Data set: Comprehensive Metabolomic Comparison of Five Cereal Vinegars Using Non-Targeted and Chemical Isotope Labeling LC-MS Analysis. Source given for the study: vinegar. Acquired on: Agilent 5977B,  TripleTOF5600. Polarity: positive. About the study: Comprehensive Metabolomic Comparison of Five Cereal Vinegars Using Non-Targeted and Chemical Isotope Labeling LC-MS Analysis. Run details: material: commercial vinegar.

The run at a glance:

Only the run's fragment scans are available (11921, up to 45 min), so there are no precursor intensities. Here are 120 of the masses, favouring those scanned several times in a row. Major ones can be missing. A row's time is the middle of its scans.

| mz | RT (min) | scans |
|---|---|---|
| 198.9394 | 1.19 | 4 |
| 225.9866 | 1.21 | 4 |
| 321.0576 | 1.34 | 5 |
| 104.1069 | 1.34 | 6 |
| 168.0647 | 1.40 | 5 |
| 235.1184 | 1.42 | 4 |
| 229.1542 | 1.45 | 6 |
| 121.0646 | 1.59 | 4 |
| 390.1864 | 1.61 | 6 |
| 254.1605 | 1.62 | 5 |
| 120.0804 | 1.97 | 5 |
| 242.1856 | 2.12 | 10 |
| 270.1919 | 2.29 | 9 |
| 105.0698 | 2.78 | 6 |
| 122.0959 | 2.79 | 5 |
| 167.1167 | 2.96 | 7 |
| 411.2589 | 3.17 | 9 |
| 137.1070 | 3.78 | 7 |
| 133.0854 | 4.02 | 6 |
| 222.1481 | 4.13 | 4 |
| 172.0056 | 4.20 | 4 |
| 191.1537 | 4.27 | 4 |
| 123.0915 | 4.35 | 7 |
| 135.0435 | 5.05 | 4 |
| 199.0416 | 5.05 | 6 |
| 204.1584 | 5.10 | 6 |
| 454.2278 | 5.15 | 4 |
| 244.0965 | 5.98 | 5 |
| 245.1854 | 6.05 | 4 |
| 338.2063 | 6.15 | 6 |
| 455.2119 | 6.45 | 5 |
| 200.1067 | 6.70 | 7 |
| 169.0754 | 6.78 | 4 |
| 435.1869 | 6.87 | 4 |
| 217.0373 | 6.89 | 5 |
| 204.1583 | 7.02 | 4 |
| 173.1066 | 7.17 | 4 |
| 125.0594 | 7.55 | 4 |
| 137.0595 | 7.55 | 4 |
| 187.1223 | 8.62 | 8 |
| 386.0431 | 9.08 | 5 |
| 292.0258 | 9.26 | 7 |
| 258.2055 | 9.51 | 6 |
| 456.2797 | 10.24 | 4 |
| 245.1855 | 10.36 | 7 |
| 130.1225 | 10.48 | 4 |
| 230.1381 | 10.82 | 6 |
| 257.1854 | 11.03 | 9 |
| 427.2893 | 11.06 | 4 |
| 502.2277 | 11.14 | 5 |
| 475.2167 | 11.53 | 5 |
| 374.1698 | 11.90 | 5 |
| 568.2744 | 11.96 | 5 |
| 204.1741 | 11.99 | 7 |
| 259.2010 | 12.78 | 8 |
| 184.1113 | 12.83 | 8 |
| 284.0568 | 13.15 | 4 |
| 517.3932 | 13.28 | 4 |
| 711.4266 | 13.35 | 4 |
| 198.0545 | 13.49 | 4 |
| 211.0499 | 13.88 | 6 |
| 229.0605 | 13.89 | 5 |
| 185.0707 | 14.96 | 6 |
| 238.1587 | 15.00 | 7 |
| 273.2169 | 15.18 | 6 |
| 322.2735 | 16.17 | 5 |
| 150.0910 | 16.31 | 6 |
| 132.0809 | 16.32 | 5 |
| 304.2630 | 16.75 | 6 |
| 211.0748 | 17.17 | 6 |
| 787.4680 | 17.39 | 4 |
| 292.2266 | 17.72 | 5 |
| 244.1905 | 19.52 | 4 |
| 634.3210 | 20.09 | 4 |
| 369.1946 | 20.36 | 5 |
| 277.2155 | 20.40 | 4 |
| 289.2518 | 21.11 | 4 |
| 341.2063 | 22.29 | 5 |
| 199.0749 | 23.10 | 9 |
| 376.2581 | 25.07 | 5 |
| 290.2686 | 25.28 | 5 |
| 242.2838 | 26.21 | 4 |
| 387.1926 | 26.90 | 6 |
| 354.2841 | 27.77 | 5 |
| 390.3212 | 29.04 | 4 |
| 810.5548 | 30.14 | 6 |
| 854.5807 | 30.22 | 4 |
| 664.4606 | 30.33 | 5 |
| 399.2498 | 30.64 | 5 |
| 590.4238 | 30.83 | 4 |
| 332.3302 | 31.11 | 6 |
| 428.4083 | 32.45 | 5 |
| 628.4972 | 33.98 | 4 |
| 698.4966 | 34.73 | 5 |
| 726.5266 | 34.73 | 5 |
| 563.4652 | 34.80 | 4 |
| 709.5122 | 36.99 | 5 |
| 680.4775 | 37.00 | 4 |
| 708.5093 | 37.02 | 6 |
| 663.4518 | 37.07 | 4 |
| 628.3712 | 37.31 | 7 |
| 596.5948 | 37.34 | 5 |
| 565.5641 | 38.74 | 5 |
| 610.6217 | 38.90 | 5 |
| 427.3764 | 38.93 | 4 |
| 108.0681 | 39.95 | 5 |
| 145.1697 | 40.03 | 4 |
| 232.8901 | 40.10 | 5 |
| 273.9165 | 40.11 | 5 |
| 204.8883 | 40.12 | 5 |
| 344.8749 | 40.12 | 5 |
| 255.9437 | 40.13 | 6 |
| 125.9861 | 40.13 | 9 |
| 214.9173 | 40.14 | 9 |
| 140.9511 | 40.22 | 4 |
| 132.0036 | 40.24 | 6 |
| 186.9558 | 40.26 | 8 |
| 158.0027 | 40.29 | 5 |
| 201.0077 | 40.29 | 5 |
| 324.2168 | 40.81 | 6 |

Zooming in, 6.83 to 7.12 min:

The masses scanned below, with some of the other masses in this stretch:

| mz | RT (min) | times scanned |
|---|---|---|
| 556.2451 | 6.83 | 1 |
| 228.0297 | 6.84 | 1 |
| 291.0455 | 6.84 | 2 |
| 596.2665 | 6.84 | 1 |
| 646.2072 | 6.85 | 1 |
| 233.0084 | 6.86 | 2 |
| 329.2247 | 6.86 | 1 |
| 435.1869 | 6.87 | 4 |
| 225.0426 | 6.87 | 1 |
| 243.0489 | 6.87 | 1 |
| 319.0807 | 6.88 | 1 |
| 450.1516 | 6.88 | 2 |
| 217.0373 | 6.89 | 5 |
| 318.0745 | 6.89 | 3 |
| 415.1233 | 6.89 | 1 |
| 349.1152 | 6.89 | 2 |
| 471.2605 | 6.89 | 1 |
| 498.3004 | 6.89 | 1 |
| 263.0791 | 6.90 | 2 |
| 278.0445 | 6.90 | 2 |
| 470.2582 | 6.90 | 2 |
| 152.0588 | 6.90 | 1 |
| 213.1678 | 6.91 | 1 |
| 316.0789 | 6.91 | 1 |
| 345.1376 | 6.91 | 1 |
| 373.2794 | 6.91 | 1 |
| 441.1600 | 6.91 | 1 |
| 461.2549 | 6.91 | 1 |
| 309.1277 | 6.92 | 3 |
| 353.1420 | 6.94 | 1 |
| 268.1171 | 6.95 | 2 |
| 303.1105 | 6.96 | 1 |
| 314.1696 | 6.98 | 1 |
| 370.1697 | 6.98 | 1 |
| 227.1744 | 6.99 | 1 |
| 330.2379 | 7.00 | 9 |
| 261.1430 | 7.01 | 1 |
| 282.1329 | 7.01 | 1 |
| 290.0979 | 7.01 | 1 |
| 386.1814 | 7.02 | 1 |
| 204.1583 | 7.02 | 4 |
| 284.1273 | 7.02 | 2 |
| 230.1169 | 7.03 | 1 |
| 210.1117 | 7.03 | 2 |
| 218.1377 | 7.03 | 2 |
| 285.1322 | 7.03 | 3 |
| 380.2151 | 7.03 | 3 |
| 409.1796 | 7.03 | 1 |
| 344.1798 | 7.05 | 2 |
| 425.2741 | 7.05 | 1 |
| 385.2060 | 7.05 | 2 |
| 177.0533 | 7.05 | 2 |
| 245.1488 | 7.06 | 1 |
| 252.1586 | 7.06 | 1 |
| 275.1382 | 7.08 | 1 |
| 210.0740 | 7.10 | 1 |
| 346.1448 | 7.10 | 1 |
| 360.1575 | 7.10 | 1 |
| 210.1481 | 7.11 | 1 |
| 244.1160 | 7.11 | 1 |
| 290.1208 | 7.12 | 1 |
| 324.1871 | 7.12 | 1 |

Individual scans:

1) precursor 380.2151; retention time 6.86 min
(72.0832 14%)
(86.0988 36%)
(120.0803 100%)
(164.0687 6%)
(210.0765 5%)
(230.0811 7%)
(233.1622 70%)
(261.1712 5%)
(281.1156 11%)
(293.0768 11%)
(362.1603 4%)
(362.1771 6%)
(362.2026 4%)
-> Likely formula C19H29N3O5 ([M+H]+, ion C19H30N3O5+). Estimated probability 0.96.
Ranked candidates for C19H29N3O5 [M+H]+: Ile-Phe-Thr, CCC(C)C(N)C(=O)NC(Cc1ccccc1)C(=O)NC(C(=O)O)C(C)O, p=22%; Leu-Phe-Thr, CC(C)CC(N)C(=O)NC(Cc1ccccc1)C(=O)NC(C(=O)O)C(C)O, p=19%; something else, p=59%
Fragment ions: 120.0803 C8H10N+; 210.0765 C10H12NO4+ (C9H18N2O lost); 261.1712 C13H25O5+ (C6H5N3 lost)

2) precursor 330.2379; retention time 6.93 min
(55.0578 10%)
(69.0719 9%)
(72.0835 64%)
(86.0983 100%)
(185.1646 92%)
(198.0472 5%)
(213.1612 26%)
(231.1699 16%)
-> The ion is C16H32N3O4+. A better scan would help confirm this. Much of the strong signal is not assigned to this ion.

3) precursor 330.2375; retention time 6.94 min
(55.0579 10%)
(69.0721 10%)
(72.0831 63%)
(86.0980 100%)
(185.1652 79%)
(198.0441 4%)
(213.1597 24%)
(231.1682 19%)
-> The ion is C16H32N3O4+. A better scan would help confirm this. Much of the strong signal is not assigned to this ion.

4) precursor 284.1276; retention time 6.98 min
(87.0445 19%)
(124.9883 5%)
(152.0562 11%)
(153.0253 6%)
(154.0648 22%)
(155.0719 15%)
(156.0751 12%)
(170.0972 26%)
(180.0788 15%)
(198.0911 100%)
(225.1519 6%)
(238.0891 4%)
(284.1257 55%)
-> Small ions: 170.0972 C12H12N+, 87.0445 C4H7O2+.

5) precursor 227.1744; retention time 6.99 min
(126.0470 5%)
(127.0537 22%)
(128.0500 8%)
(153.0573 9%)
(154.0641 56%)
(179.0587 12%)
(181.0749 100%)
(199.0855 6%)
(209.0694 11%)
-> Unknown.

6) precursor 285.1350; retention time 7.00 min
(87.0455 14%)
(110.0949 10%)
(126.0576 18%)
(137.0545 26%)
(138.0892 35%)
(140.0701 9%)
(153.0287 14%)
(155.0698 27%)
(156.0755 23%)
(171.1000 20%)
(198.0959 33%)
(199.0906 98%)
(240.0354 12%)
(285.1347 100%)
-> Unassigned.

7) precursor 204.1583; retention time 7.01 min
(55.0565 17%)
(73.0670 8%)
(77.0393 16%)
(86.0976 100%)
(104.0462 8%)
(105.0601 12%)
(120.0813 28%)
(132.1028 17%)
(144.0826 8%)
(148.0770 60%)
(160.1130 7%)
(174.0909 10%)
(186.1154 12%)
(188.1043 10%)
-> Likely formula C10H21NO3 ([M+H]+, ion C10H22NO3+). Estimated probability 0.87.
Ranked candidates for C10H21NO3 [M+H]+: CC(C)CC(NC(C)(C)CO)C(=O)O (in silico), p=15%; 4-hydroxybutyl 2-amino-4-methylpentanoate, CC(C)CC(N)C(=O)OCCCCO, p=4%; something else, p=81%
Fragment ions: 77.0393 C6H5+; 86.0976 C5H12N+ (C5H10O3 lost); 120.0813 C8H10N+; 132.1028 C6H14NO2+ (C4H8O lost)

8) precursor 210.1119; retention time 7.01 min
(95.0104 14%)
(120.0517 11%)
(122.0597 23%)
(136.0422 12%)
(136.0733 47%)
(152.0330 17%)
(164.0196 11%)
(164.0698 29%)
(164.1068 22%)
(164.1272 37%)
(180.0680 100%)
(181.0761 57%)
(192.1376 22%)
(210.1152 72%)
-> Losses from the precursor: CH2O2 to 164.1068, C2H6O to 164.0698.

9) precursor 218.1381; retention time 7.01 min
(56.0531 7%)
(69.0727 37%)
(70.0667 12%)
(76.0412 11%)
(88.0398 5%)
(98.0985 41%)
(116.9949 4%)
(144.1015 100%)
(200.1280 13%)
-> The ion is C10H20NO4+. Estimated probability 0.98. Class: Carboxylic acids and derivatives. A better scan would help confirm this.
Fragment ions: 88.0398 C3H6NO2+ (C7H14O2 lost); 144.1015 C7H14NO2+ (C3H6O2 lost); 200.1280 C10H18NO3+ (H2O lost)

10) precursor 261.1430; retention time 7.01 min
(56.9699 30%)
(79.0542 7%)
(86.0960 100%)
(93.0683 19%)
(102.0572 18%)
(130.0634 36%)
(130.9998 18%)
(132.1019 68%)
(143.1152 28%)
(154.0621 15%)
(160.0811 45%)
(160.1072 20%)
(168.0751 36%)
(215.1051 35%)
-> Likely formula C11H20N2O5 ([M+H]+, ion C11H21N2O5+). A better scan would help confirm this. Estimated probability 0.77.
Fragment ions: 79.0542 C6H7+ (C5H14N2O5 lost); 86.0960 C5H12N+ (C6H9NO5 lost); 132.1019 C6H14NO2+ (C5H7NO3 lost); 154.0621 C8H10O3+•

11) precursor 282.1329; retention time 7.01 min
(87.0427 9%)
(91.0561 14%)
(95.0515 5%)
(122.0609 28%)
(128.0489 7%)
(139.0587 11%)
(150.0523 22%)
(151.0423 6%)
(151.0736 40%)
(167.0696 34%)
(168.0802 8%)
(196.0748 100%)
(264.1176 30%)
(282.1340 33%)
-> Small ions: 122.0609 C7H8NO+.

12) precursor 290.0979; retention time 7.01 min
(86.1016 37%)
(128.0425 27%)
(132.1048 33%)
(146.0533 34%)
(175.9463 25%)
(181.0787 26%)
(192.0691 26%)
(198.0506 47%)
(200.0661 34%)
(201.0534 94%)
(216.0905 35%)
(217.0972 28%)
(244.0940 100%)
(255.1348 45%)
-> Losses from the precursor: CH2O2 to 244.0940.

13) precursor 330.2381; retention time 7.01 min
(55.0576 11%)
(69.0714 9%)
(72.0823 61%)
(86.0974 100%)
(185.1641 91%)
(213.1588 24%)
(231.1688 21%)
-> [M+H]+ of C16H31N3O4; a weak lead is Val-Val-Ile, CCC(C)C(NC(=O)C(NC(=O)C(N)C(C)C)C(C)C)C(=O)O or something close to it. Estimated probability 0.52.
Ranked candidates for C16H31N3O4 [M+H]+: Val-Val-Ile, CCC(C)C(NC(=O)C(NC(=O)C(N)C(C)C)C(C)C)C(=O)O, p=16%; Val-Ile-Val, CCC(C)C(NC(=O)C(N)C(C)C)C(=O)NC(C(=O)O)C(C)C, p=13%; something else, p=71%
Fragment ions: 86.0974 C5H12N+; 185.1641 C10H21N2O+ (C6H11NO3 lost); 213.1588 C11H21N2O2+ (C5H11NO2 lost)

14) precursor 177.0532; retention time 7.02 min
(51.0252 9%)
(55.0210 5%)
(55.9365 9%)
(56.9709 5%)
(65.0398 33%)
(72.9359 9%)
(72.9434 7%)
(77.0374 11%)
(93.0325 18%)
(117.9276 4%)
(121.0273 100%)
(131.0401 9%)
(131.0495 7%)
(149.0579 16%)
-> Tentative composition C10H9O3+. The call may need more than this one scan.

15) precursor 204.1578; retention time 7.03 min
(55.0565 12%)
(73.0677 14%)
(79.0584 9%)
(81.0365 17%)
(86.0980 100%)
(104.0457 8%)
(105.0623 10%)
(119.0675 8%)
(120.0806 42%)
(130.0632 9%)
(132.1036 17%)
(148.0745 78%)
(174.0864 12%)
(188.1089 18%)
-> The ion is C10H22NO3+. A better scan would help confirm this. Much of the strong signal is not assigned to this ion.

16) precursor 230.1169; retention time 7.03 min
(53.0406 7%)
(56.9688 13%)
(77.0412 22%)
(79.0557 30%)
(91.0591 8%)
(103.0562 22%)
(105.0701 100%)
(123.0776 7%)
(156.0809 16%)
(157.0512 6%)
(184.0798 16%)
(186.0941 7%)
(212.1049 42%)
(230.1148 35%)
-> Likely formula C14H15NO2 ([M+H]+, ion C14H16NO2+).

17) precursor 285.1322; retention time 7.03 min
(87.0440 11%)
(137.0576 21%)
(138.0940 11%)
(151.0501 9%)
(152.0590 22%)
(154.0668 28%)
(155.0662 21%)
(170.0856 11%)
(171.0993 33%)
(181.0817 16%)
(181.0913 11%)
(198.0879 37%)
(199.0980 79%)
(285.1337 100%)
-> Small ions: 87.0440 C4H7O2+.

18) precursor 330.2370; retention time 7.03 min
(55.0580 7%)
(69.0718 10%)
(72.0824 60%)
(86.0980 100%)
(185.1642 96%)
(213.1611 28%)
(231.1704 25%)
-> The ion is C16H32N3O4+. A better scan would help confirm this. Much of the strong signal is not assigned to this ion.

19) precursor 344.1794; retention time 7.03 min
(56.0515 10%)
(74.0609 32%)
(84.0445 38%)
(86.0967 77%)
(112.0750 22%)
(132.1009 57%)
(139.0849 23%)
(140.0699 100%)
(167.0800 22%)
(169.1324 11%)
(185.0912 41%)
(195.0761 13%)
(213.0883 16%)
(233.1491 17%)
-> The ion is C15H26N3O6+. Estimated probability 1.00.
Fragment ions: 74.0609 C3H8NO+; 84.0445 C4H6NO+; 86.0967 C5H12N+; 112.0750 C6H10NO+; 132.1009 C6H14NO2+; 140.0699 C7H10NO2+; 185.0912 C8H13N2O3+ (C7H13NO3 lost); 195.0761 C9H11N2O3+ (C6H15NO3 lost); 213.0883 C9H13N2O4+ (C6H13NO2 lost); 233.1491 C10H21N2O4+ (C5H5NO2 lost)

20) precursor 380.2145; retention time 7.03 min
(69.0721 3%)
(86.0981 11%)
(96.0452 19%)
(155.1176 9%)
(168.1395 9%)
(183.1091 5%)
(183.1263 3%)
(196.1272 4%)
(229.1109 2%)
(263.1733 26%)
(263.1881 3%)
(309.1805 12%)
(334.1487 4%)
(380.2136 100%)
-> Small ions: 168.1395 C10H18NO+, 96.0452 C5H6NO+.

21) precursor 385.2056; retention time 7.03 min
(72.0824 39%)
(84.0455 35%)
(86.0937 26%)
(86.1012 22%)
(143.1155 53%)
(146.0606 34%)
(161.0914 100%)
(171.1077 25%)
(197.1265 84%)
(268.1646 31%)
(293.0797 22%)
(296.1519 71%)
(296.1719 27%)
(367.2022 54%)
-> Tentative composition C17H29N4O6+. Another ion of the same compound would help confirm this.

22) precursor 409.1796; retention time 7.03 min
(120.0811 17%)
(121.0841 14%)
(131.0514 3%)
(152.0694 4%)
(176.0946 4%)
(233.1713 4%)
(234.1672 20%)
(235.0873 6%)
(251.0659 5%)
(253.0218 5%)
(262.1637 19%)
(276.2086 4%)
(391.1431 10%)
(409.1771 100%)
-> Small ions: 120.0811 C8H10N+.

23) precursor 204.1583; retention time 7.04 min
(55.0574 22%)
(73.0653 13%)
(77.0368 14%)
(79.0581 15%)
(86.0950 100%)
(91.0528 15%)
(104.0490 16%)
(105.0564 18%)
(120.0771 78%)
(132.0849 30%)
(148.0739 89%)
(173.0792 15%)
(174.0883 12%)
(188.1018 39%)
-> The ion is C10H22NO3+. A better scan would help confirm this.

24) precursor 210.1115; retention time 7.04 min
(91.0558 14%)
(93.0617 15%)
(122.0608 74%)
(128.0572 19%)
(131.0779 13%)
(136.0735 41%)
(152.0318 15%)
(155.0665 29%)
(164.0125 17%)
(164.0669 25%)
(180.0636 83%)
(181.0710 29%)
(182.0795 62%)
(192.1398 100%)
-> Likely formula C11H15NO3 ([M+H]+, ion C11H16NO3+). Much of the strong signal is not assigned to this ion.

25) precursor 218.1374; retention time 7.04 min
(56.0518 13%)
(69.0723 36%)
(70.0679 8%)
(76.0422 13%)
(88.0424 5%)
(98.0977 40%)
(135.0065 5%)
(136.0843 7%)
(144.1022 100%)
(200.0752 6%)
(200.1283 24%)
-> The ion is C10H20NO4+. A better scan would help confirm this. Estimated probability 0.97.
Fragment ions: 144.1022 C7H14NO2+ (C3H6O2 lost); 200.1283 C10H18NO3+ (H2O lost)

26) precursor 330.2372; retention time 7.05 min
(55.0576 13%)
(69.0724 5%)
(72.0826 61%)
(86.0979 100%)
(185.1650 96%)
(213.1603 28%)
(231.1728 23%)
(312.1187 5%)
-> Tentative composition C16H32N3O4+. A better scan would help confirm this.

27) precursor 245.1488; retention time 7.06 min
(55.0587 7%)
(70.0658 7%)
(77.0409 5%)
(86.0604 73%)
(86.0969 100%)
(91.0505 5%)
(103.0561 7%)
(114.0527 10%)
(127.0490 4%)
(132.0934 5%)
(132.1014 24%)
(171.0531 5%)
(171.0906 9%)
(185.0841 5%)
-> Likely formula C11H20N2O4 ([M+H]+, ion C11H21N2O4+). Estimated probability 0.91.
Fragment ions: 70.0658 C4H8N+ (C7H13NO4 lost); 86.0604 C4H8NO+ (C7H13NO3 lost); 86.0969 C5H12N+ (C6H9NO4 lost); 91.0505 C2H7N2O2+ (C9H14O2 lost); 132.1014 C6H14NO2+ (C5H7NO2 lost)

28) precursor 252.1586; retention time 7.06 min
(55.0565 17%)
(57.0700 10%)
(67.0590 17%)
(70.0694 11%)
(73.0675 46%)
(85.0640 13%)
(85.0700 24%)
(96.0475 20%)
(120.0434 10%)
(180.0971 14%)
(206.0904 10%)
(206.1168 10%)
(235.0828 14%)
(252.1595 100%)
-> Tentative composition C14H22NO3+.

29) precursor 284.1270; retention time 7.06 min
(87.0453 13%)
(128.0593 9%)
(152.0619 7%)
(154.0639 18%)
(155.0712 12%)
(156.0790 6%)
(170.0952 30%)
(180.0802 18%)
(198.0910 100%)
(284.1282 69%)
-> The ion is C17H18NO3+. Estimated probability 0.99.
Fragment ions: 155.0712 C8H11O3+ (C9H7N lost); 180.0802 C13H10N+ (C4H8O3 lost); 198.0910 C13H12NO+ (C4H6O2 lost); 284.1282 C17H18NO3+ precursor

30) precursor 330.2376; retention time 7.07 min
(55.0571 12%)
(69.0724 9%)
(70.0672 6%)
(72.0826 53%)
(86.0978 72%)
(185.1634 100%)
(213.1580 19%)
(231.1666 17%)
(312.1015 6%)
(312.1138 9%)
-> The ion is C16H32N3O4+. A better scan would help confirm this.

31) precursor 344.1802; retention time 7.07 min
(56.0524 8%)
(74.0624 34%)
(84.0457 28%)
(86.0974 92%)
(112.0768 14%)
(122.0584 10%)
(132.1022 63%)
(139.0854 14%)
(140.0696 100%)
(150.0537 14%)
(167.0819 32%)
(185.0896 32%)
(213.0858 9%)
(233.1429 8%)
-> The ion is C15H26N3O6+. Estimated probability 1.00.
Fragment ions: 86.0974 C5H12N+; 112.0768 C6H10NO+; 132.1022 C6H14NO2+; 140.0696 C7H10NO2+; 167.0819 C8H11N2O2+ (C7H15NO4 lost); 213.0858 C9H13N2O4+ (C6H13NO2 lost)

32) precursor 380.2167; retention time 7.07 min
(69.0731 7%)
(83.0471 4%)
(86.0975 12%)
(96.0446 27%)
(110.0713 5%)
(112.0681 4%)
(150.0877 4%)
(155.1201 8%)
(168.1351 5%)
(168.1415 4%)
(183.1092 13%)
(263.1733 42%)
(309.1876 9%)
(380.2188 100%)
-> Small ions: 86.0975 C5H12N+.

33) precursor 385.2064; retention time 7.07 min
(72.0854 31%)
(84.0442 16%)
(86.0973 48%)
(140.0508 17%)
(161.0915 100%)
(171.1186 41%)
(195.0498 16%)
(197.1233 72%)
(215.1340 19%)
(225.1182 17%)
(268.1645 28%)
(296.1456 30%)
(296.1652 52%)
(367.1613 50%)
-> Tentative composition C17H29N4O6+. Estimated probability 0.54.
Fragment ions: 84.0442 C4H6NO+; 86.0973 C5H12N+; 161.0915 C6H13N2O3+; 197.1233 C5H17N4O4+ (C12H12O2 lost); 225.1182 C6H17N4O5+ (C11H12O lost); 268.1645 C13H22N3O3+ (C4H7NO3 lost); 296.1652 C17H20N4O+•

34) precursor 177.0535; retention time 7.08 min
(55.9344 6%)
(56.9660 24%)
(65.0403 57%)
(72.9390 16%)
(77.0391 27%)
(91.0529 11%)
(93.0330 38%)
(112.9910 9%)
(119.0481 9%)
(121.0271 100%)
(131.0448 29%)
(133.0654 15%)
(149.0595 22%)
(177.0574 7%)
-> Tentative composition C10H9O3+.

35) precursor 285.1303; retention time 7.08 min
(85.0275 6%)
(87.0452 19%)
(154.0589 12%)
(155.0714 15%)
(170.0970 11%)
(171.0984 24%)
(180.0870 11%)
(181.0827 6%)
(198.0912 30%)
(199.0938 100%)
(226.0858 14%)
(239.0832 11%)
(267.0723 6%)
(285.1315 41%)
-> The ion is C17H18NO3+. The selected precursor is its M+1 isotope peak.

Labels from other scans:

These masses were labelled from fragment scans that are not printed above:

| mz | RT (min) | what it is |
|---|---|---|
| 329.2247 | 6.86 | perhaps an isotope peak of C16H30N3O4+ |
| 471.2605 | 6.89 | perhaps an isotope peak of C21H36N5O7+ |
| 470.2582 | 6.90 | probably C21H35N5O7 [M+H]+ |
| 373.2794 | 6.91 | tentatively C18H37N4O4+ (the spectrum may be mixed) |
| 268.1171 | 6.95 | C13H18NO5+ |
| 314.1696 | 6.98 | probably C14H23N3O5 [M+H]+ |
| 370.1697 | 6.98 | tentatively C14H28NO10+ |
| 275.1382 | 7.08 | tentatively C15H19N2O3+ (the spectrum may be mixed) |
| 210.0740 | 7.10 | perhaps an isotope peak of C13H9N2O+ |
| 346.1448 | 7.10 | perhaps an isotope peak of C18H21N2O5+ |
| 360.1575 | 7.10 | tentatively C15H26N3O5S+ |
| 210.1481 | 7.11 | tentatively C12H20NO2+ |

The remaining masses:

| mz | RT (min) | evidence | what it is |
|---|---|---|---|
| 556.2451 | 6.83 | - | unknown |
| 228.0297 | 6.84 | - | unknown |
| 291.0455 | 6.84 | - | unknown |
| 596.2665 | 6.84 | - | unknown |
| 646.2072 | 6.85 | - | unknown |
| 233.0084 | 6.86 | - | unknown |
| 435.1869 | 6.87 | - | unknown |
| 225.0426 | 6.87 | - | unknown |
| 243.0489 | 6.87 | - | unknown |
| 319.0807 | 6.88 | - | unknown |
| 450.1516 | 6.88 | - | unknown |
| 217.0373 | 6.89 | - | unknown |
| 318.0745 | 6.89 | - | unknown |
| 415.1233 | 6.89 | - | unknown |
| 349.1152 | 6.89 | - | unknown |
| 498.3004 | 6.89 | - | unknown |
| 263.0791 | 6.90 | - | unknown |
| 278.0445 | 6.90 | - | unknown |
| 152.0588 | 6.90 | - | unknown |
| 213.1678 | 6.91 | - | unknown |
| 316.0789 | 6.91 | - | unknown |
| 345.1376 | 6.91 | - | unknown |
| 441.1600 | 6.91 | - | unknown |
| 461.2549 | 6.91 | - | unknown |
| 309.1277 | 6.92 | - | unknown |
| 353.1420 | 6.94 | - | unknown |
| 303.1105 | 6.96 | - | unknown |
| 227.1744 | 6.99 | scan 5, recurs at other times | unknown (perhaps background, or a peak's tail) |
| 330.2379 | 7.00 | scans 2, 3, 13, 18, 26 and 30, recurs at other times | tentatively Val-Val-Ile or an isomer, C16H31N3O4 [M+H]+ (perhaps background, or a peak's tail) |
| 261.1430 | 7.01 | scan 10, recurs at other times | probably C11H20N2O5 [M+H]+ (perhaps background, or a peak's tail) |
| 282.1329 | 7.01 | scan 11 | unknown |
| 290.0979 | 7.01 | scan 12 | unknown |
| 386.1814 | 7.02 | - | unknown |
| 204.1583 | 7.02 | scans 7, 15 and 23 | probably C10H21NO3 [M+H]+ |
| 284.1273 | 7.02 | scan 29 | C17H18NO3+ |
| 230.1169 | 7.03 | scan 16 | probably C14H15NO2 [M+H]+ |
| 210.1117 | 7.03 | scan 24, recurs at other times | probably C11H15NO3 [M+H]+ (the spectrum may be mixed) (perhaps background, or a peak's tail) |
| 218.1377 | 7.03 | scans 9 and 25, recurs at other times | probably C10H20NO4+ (perhaps background, or a peak's tail) |
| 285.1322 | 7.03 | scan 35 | perhaps an isotope peak of C17H18NO3+ |
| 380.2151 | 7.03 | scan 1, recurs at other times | probably C19H29N3O5 [M+H]+ (perhaps background, or a peak's tail) |
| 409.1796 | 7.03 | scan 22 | unknown |
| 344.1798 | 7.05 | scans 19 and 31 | C15H26N3O6+ |
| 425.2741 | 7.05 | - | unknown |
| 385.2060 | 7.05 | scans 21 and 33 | tentatively C17H29N4O6+ |
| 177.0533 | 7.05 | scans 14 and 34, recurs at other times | tentatively C10H9O3+ (perhaps background, or a peak's tail) |
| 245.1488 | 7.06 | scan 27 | probably C11H20N2O4 [M+H]+ |
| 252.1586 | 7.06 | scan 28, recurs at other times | tentatively C14H22NO3+ (perhaps background, or a peak's tail) |
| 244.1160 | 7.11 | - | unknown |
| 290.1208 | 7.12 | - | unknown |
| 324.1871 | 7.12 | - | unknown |